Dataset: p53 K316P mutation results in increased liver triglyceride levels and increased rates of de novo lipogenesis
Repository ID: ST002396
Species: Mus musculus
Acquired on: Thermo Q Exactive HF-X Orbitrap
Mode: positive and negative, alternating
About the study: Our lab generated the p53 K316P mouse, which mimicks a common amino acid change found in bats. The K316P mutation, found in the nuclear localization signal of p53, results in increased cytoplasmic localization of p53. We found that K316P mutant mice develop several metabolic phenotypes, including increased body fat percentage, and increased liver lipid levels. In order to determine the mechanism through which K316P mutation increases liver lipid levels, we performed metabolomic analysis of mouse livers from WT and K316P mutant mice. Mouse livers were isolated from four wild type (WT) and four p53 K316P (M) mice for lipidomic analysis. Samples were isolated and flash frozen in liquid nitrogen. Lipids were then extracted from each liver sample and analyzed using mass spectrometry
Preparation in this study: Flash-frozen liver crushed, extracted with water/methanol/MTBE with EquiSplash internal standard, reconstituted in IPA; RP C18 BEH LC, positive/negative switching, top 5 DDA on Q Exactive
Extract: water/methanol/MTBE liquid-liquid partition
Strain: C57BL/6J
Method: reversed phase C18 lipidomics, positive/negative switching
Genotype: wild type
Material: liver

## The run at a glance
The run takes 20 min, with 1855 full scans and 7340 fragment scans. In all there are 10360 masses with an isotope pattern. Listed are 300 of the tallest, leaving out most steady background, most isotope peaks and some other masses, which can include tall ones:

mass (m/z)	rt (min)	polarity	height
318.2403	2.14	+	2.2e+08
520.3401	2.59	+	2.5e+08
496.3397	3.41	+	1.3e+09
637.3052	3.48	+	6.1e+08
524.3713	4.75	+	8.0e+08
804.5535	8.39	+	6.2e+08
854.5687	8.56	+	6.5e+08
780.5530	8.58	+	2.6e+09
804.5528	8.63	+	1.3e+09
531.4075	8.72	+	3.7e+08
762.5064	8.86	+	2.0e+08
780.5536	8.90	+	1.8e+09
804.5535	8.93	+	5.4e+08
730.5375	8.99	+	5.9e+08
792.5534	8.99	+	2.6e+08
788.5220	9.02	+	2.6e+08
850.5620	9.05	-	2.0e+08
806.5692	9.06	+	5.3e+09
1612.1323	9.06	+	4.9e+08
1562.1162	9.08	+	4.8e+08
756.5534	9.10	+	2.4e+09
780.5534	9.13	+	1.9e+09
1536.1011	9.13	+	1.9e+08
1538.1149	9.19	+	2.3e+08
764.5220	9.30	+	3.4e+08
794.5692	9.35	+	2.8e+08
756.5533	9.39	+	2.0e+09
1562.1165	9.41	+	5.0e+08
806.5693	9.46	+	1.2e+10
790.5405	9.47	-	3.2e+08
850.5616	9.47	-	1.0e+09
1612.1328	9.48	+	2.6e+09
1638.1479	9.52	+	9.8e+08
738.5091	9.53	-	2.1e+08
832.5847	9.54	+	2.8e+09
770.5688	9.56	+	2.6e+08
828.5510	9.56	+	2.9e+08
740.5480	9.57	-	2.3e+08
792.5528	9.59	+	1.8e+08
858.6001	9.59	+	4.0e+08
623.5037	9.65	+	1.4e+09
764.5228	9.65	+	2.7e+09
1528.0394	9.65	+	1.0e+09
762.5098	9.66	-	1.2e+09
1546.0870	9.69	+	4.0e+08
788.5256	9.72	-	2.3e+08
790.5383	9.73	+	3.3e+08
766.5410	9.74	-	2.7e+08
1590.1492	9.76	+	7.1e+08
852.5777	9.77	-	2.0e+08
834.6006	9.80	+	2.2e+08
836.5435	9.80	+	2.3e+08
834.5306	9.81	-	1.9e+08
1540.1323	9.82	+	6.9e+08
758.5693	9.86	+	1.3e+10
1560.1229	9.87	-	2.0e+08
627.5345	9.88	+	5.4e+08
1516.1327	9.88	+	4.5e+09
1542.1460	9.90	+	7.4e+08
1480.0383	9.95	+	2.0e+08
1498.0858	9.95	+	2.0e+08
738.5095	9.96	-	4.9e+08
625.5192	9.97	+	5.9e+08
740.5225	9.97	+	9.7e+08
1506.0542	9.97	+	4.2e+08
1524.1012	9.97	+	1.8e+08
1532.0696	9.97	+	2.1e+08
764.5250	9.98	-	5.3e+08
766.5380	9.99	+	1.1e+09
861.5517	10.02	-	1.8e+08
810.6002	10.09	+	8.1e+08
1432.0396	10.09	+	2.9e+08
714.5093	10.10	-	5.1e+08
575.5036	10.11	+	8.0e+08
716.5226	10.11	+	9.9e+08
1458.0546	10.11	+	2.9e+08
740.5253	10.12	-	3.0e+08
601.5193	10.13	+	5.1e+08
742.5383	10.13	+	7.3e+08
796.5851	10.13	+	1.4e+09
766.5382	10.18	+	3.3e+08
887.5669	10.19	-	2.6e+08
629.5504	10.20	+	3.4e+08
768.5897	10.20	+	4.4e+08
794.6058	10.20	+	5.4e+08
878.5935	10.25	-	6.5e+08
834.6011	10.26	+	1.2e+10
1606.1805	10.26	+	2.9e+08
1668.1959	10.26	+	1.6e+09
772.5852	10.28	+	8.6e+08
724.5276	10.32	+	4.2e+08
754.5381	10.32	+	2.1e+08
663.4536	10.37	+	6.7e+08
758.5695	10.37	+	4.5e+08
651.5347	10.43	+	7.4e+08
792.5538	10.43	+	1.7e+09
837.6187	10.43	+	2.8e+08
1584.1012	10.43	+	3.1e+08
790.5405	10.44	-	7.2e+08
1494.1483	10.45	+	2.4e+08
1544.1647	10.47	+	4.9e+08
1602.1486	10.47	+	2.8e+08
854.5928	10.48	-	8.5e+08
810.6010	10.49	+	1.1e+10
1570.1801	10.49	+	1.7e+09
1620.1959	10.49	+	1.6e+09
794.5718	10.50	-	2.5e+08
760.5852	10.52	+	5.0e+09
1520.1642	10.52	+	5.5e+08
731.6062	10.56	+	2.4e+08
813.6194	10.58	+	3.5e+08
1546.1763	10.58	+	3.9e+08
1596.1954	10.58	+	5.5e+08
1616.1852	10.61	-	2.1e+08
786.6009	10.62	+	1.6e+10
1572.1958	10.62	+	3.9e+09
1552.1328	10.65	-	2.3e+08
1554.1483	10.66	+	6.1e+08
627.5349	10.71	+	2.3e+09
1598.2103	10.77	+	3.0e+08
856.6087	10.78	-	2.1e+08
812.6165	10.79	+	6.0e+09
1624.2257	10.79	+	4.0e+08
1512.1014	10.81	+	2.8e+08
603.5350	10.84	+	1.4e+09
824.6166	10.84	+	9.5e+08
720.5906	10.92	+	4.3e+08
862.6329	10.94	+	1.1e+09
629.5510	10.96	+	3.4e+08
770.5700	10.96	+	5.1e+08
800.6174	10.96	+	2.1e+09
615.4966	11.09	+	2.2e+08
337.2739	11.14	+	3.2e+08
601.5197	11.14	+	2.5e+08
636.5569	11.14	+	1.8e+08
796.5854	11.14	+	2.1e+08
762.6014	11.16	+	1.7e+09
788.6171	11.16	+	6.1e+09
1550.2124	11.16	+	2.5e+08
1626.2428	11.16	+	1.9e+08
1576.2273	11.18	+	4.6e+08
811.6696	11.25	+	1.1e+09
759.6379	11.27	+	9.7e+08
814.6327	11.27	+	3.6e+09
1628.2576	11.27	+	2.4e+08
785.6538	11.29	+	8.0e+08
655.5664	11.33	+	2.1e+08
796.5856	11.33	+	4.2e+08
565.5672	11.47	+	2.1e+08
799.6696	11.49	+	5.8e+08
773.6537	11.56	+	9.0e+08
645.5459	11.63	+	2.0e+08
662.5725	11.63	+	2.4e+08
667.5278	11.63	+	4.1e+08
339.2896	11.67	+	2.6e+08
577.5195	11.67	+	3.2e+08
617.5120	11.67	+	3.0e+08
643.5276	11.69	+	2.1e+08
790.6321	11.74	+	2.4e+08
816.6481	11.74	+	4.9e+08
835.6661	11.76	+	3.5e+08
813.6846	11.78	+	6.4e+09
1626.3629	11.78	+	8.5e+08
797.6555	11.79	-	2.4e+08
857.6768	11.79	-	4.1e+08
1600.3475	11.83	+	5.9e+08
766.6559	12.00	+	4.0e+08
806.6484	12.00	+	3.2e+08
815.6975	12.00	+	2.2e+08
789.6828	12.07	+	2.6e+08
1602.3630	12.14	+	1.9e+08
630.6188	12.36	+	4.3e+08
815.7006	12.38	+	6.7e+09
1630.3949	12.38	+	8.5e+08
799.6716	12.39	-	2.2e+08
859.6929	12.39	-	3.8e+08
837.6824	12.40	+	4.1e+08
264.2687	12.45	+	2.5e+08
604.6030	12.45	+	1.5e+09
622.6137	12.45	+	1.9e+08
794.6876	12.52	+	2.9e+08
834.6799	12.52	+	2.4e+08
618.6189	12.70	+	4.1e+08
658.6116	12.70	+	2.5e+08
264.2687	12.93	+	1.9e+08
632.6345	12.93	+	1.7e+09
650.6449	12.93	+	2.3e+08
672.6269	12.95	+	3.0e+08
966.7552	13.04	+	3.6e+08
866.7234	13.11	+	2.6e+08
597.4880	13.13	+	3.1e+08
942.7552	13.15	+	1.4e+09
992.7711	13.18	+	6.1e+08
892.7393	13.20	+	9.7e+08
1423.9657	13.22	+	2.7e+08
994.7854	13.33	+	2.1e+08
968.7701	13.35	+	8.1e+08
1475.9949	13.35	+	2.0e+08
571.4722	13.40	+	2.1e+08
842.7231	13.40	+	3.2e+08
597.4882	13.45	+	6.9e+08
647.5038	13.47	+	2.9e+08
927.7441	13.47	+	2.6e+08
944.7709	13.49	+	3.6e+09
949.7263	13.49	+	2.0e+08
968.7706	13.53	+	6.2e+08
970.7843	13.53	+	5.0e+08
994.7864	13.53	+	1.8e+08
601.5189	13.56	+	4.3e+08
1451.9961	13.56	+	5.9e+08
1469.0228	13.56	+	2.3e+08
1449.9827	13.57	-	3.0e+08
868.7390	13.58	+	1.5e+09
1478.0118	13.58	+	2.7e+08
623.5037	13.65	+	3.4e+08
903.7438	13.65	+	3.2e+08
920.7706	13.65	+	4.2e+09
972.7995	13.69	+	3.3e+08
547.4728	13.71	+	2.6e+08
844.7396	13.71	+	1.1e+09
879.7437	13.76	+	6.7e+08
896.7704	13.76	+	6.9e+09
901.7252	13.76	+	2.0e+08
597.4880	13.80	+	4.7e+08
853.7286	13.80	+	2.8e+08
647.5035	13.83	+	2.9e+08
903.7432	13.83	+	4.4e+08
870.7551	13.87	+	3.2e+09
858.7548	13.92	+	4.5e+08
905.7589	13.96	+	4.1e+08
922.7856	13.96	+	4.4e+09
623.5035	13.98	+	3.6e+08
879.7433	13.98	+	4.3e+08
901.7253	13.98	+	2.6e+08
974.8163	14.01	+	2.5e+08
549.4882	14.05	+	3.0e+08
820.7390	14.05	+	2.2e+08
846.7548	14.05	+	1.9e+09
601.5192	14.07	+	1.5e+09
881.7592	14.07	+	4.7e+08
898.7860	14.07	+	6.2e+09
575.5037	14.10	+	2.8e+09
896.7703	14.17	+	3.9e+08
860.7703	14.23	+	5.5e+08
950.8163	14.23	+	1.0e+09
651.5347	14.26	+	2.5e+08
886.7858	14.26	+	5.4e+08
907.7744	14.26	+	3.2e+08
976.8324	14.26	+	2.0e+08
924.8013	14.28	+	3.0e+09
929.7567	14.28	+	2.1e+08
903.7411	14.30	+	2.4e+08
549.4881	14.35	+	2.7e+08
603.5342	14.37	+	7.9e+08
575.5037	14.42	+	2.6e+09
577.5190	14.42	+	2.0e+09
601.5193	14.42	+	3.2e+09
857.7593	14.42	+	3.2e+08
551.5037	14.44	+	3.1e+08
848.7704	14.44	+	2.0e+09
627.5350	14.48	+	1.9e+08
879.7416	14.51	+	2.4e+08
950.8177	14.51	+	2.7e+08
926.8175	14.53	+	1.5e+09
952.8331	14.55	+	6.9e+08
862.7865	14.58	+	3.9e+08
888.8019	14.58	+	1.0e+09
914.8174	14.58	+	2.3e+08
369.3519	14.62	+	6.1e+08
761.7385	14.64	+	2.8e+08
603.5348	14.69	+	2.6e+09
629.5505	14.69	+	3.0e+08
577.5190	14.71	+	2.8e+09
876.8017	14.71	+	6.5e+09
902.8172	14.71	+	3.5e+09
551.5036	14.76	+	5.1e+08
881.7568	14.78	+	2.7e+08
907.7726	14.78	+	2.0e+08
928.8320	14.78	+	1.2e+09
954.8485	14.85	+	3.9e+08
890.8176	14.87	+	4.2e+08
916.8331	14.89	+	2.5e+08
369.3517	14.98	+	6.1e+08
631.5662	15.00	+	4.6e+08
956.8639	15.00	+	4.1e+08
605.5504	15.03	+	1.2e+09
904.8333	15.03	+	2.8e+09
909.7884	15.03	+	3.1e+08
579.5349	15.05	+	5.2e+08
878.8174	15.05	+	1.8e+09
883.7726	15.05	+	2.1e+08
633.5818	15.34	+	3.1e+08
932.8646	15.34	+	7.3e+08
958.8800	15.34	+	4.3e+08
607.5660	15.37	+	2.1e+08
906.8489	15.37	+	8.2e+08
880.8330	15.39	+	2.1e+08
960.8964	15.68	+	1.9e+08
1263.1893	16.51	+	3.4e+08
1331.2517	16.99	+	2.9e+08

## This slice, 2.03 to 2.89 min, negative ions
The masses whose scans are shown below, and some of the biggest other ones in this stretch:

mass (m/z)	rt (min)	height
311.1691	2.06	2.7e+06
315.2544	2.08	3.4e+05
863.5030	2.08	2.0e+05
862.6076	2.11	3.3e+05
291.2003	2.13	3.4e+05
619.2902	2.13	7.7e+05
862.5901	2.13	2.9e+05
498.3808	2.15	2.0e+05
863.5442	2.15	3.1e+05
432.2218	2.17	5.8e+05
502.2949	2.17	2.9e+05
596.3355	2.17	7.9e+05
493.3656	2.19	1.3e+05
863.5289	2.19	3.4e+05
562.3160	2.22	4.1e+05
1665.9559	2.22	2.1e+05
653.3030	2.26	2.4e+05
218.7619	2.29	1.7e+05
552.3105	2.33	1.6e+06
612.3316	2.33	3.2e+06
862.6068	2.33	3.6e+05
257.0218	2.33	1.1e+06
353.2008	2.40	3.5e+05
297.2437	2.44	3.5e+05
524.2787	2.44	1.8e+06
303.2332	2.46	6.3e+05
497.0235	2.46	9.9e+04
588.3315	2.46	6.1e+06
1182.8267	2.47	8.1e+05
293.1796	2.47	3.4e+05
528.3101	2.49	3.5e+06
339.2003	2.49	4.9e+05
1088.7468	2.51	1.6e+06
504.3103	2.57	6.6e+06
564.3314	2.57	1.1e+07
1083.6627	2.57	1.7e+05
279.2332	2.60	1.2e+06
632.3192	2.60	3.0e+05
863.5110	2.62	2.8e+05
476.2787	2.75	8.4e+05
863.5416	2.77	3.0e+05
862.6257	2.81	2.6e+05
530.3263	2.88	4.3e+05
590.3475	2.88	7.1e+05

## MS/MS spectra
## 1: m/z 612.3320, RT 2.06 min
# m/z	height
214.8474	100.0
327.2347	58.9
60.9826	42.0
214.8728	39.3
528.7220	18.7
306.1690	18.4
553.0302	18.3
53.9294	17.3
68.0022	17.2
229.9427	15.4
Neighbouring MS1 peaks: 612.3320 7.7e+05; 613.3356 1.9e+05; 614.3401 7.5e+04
Tentative composition C31H51NO9P-. Some main peaks are unassigned, so the spectrum may be mixed.

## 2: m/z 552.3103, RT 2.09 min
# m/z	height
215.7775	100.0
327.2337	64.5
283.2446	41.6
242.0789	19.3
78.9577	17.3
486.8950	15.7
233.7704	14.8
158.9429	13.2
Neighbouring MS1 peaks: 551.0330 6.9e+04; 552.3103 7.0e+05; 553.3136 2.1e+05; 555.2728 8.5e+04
Ion formula C29H47NO7P-; adduct and structure open. A better scan would help confirm this. Some main peaks are unassigned, so the spectrum may be mixed.

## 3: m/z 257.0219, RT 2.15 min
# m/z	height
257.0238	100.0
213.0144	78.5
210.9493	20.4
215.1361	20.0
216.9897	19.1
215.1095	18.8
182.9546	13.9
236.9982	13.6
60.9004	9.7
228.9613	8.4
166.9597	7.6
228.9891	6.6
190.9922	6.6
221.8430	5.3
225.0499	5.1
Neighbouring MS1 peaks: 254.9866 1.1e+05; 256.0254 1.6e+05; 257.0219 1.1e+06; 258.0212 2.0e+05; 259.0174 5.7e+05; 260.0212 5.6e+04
Likely nickel adduct ion: NiC6H16N2O3Cl-.

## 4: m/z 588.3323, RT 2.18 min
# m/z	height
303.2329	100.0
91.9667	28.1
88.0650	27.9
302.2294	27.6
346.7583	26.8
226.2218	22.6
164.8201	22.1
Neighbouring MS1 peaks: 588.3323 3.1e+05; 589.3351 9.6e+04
Probably LPC 20:4, C28H50NO7P, as [M+HCOO]-. A better scan would help confirm this.
Peak assignments:
303.2329 = C20H31O2-

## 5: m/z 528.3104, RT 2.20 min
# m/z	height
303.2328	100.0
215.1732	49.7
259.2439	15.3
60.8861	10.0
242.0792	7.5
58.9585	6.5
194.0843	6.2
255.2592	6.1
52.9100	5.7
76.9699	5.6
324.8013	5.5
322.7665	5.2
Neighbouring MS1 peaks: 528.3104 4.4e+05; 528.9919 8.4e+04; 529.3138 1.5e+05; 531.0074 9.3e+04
Tentative composition C27H47NO7P-. This ion alone may not settle the call.

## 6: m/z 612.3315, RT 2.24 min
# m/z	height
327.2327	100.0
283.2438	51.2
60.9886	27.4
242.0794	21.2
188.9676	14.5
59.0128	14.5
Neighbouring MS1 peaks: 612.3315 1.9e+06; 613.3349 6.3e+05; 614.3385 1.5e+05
A weak lead: LPC 22:6, C30H50NO7P, [M+HCOO]-. A better scan would help confirm this.
Peak assignments:
327.2327 = C15H36O5P-
283.2438 = C21H31-

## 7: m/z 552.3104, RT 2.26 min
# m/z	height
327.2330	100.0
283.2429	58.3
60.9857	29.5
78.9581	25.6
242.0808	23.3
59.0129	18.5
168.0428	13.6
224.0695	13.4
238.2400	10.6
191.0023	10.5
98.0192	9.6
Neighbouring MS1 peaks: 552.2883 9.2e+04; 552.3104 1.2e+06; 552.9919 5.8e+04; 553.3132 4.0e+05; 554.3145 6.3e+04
C29H47NO7P-; most likely C29H48NO7P as [M-H]-. No structure assigned. Likely class: Glycerophospholipids.
Ranked candidates for C29H48NO7P [M-H]-:
0.13 CCC=CCC=CCC=CCC=CCC=CCC=CCCC(=O)OCC(O)COP(=O)(O)OCCN(C)C (in silico)
0.87 none of these
Peak assignments:
242.0808 = C7H17NO6P-
224.0695 = C7H15NO5P-
168.0428 = C4H11NO4P-

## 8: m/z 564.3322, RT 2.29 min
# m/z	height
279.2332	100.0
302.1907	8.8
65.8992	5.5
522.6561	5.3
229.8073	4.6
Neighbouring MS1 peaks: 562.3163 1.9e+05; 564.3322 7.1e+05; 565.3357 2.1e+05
A weak lead: LPC 18:2, C26H50NO7P, [M+HCOO]-.
Peak assignments:
302.1907 = C15H29NO3P-
279.2332 = C18H31O2-

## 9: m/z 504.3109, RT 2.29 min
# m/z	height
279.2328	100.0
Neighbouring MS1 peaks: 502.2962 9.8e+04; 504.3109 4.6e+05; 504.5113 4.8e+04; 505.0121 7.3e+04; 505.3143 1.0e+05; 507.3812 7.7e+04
Tentative composition C25H47NO7P-. This ion alone may not settle the call.

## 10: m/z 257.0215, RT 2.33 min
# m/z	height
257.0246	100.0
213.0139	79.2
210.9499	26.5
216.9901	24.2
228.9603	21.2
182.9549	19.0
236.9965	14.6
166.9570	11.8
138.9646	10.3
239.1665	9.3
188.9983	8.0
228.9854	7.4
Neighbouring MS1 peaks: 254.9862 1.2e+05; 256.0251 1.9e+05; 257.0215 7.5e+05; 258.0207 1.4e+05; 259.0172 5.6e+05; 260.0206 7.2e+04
Likely nickel adduct ion: NiC6H16N2O3Cl-.

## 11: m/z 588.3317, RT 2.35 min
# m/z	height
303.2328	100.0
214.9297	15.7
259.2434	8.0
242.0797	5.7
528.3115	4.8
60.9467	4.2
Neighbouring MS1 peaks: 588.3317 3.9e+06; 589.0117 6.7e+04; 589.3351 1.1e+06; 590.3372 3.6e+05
lysophosphatidylcholine; LPC 20:4; C28H50NO7P; [M+HCOO]-.
Peak assignments:
528.3115 = C27H47NO7P- (loss of C2H4O2)
303.2328 = C20H31O2-
259.2434 = C19H31-

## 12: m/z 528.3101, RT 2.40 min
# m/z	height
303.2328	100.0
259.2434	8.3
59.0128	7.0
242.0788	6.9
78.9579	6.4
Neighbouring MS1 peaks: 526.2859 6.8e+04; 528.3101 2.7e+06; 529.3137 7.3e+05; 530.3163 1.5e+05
C27H47NO7P-; most likely C27H48NO7P as [M-H]-. No structure assigned. Likely class: Glycerophospholipids.
Peak assignments:
303.2328 = C20H31O2-
259.2434 = C19H31-

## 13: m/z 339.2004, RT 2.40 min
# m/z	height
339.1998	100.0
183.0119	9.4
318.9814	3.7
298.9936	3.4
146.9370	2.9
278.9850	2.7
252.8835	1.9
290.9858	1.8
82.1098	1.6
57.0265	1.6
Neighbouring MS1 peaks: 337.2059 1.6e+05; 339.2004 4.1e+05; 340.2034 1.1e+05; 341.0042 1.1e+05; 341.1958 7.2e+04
C19H31O3S-; most likely C19H32O3S as [M-H]-. No structure assigned.

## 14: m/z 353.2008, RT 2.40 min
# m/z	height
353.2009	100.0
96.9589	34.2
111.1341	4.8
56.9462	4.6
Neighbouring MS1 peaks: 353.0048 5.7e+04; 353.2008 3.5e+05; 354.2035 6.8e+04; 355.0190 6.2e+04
Ion formula C16H33O6S-; adduct and structure open. This ion alone may not settle the call.

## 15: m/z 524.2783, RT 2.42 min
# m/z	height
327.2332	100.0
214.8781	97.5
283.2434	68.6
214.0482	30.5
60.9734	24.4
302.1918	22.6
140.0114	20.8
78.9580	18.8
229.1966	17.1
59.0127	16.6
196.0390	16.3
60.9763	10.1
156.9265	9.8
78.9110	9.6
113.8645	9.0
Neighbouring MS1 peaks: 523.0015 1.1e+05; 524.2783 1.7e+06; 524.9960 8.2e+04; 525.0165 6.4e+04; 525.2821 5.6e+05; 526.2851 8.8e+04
Fragments are those of a lysophosphatidylethanolamine. Mass fits LPE 22:6, C27H44NO7P, as [M-H]-.
Peak assignments:
327.2332 = C22H31O2-
283.2434 = C21H31-
229.1966 = C17H25-
196.0390 = C5H11NO5P-
140.0114 = C2H7NO4P-

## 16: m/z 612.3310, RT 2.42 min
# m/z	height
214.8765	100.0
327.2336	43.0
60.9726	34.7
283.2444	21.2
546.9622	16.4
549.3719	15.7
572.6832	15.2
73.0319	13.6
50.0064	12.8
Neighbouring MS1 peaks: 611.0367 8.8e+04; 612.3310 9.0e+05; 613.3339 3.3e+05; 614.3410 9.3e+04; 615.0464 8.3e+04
Tentative composition C31H51NO9P-. Some main peaks are unassigned, so the spectrum may be mixed.

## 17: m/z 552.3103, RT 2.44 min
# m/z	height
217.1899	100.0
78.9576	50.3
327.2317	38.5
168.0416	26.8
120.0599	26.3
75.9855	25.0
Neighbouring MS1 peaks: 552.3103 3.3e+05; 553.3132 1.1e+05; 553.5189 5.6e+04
Tentative composition C29H47NO7P-. This ion alone may not settle the call. Some main peaks are unassigned, so the spectrum may be mixed.

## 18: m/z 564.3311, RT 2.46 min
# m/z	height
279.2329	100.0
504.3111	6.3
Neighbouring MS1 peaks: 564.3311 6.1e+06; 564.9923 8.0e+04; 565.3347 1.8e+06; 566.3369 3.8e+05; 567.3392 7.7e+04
Lipid: LPC 18:2 (C26H50NO7P, [M+HCOO]-).
Peak assignments:
504.3111 = C25H47NO7P- (loss of C2H4O2)
279.2329 = C18H31O2-

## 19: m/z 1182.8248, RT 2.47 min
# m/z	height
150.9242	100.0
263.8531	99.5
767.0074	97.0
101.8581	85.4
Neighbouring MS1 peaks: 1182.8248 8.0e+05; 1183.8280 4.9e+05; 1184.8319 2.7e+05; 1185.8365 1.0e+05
Tentative composition C62H108N11O11-. This ion alone may not settle the call. Some main peaks are unassigned, so the spectrum may be mixed.

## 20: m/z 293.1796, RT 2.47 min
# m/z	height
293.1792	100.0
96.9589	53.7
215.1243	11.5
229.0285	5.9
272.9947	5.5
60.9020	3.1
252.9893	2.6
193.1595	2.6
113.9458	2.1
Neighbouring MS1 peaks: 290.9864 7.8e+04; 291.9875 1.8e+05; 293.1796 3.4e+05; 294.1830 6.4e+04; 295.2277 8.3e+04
C14H29O4S-; most likely C14H30O4S as [M-H]-. No structure assigned.

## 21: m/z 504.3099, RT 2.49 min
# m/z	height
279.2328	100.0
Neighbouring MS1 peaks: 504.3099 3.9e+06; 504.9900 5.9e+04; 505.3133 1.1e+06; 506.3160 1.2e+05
C25H47NO7P-; most likely C25H48NO7P as [M-H]-. No structure assigned. Likely class: Glycerophospholipids.
Ranked candidates for C25H48NO7P [M-H]-:
0.13 CCCCCC=CCC=CCCCCCCCC(=O)OCC(O)COP(=O)(O)OCCN(C)C (in silico)
0.13 CCCCCC=CCC=CCCCCCCCC(=O)OC(CO)COP(=O)(O)OCCN(C)C
0.74 none of these
Peak assignments:
279.2328 = C18H31O2-

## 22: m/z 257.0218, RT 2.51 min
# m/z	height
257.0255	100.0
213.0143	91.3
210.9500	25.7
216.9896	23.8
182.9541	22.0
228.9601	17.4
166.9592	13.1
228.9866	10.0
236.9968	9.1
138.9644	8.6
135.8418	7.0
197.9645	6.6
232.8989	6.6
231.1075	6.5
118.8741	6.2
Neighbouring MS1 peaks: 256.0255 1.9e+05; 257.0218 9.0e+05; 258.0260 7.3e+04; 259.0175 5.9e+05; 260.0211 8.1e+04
Likely nickel adduct ion: NiC6H16N2O3Cl-.

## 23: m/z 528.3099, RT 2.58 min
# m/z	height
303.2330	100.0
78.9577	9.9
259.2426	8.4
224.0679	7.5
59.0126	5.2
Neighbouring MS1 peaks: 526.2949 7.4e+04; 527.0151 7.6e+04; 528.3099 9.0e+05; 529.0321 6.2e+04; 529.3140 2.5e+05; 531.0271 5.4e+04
Tentative composition C27H47NO7P-. This ion alone may not settle the call.
Peak assignments:
303.2330 = C20H31O2-

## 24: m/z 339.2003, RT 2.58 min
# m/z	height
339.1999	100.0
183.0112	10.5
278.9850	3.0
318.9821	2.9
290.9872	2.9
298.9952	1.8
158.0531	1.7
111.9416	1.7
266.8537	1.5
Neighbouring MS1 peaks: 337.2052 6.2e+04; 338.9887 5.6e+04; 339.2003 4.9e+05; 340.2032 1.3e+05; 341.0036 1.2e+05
C19H31O3S-; most likely C19H32O3S as [M-H]-. No structure assigned.

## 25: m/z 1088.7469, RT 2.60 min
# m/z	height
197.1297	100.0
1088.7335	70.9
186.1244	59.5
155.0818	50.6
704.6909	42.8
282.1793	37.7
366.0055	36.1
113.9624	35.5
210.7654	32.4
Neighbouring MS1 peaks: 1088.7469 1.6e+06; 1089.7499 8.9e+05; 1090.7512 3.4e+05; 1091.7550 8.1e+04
Tentative composition C55H98N11O11-.
Ranked candidates for C55H99N11O11 [M-H]-:
0.39 CCC1NC(=O)CN(C)C(=O)C(C(C)C)N(C)C(=O)C(CC(C)C)N(C)C(=O)C(CC(C)C)N(C)C(=O)C(C)NC(=O)C(C)NC(=O)C(CC(C)C)N(C)C(=O)C(C(C)C)NC(=O)C(CC(C)C)N(C)C(=O)CN(C)C1=O
0.61 none of these
Peak assignments:
282.1793 = C9H24N5O5-
197.1297 = C10H17N2O2-
155.0818 = C5H9N5O-•

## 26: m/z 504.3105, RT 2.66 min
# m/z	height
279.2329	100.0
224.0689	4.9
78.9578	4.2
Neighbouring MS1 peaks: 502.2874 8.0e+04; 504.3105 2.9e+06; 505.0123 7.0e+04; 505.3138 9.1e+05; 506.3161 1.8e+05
C25H47NO7P-; most likely C25H48NO7P as [M-H]-. No structure assigned. Likely class: Glycerophospholipids.
Ranked candidates for C25H48NO7P [M-H]-:
0.13 CCCCCC=CCC=CCCCCCCCC(=O)OCC(O)COP(=O)(O)OCCN(C)C (in silico)
0.13 CCCCCC=CCC=CCCCCCCCC(=O)OC(CO)COP(=O)(O)OCCN(C)C
0.74 none of these
Peak assignments:
279.2329 = C18H31O2-

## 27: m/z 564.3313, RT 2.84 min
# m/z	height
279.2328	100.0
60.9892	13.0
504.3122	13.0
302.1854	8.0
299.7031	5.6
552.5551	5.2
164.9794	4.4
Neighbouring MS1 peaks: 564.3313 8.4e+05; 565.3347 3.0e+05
lysophosphatidylcholine; LPC 18:2; C26H50NO7P; [M+HCOO]-.
Peak assignments:
504.3122 = C25H47NO7P- (loss of C2H4O2)

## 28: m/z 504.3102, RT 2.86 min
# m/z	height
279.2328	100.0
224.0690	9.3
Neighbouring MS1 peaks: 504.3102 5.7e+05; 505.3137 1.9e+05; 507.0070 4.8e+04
Appears at about the same time as scan 27, which has this ion among its fragments, so it may be a piece broken off in the ion source. Without that clue: Tentative composition C25H47NO7P-.

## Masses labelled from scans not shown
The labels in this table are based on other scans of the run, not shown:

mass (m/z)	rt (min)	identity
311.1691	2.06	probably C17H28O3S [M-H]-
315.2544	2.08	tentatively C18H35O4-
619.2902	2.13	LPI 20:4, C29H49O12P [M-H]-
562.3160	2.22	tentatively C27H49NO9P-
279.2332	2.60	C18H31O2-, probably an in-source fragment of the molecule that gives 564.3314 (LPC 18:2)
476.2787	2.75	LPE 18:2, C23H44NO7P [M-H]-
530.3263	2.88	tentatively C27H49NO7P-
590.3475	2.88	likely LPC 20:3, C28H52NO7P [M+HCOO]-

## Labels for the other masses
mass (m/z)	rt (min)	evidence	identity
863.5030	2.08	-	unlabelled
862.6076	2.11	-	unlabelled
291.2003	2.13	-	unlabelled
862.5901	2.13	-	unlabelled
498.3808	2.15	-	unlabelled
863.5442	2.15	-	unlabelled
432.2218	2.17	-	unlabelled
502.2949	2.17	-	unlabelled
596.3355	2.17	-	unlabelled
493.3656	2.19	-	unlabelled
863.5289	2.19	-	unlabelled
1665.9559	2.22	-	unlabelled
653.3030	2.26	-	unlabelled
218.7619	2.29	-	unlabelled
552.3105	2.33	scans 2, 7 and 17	probably C29H48NO7P [M-H]-
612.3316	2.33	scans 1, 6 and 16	tentatively LPC 22:6, C30H50NO7P [M+HCOO]-
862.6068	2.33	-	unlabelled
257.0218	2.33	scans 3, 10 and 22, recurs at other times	probably a nickel adduct ion (perhaps background, or a peak's tail)
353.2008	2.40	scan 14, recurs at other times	probably C16H33O6S- (perhaps background, or a peak's tail)
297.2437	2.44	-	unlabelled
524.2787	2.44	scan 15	LPE 22:6, C27H44NO7P [M-H]-
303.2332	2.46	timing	probably an in-source fragment of the molecule that gives 588.3315 (likely LPC 20:4)
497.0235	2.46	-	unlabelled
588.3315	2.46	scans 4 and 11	likely LPC 20:4, C28H50NO7P [M+HCOO]-
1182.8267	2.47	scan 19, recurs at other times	tentatively C62H108N11O11- (the spectrum may be mixed) (perhaps background, or a peak's tail)
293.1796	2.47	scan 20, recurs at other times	probably C14H30O4S [M-H]- (perhaps background, or a peak's tail)
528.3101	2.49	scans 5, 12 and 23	probably C27H48NO7P [M-H]-
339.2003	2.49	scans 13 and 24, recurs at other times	probably C19H32O3S [M-H]- (perhaps background, or a peak's tail)
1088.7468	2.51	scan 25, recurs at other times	tentatively C55H98N11O11- (perhaps background, or a peak's tail)
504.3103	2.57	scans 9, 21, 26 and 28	probably C25H48NO7P [M-H]-
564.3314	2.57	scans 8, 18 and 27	LPC 18:2, C26H50NO7P [M+HCOO]-
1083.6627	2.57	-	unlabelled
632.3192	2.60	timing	probably [M+HCOO+HCOONa]- of the molecule that gives 564.3314 (LPC 18:2)
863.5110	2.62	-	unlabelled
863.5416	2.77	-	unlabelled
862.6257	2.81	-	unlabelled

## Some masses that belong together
- At 2.46 min, 2 masses probably come from one molecule, likely LPC 20:4 (C28H50NO7P): 588.3315 [M+HCOO]- and 303.2332 fragment.
- At 2.57 min, 3 masses probably come from one molecule, LPC 18:2 (C26H50NO7P): 564.3314 [M+HCOO]-, 632.3192 [M+HCOO+HCOONa]- and 279.2332 fragment.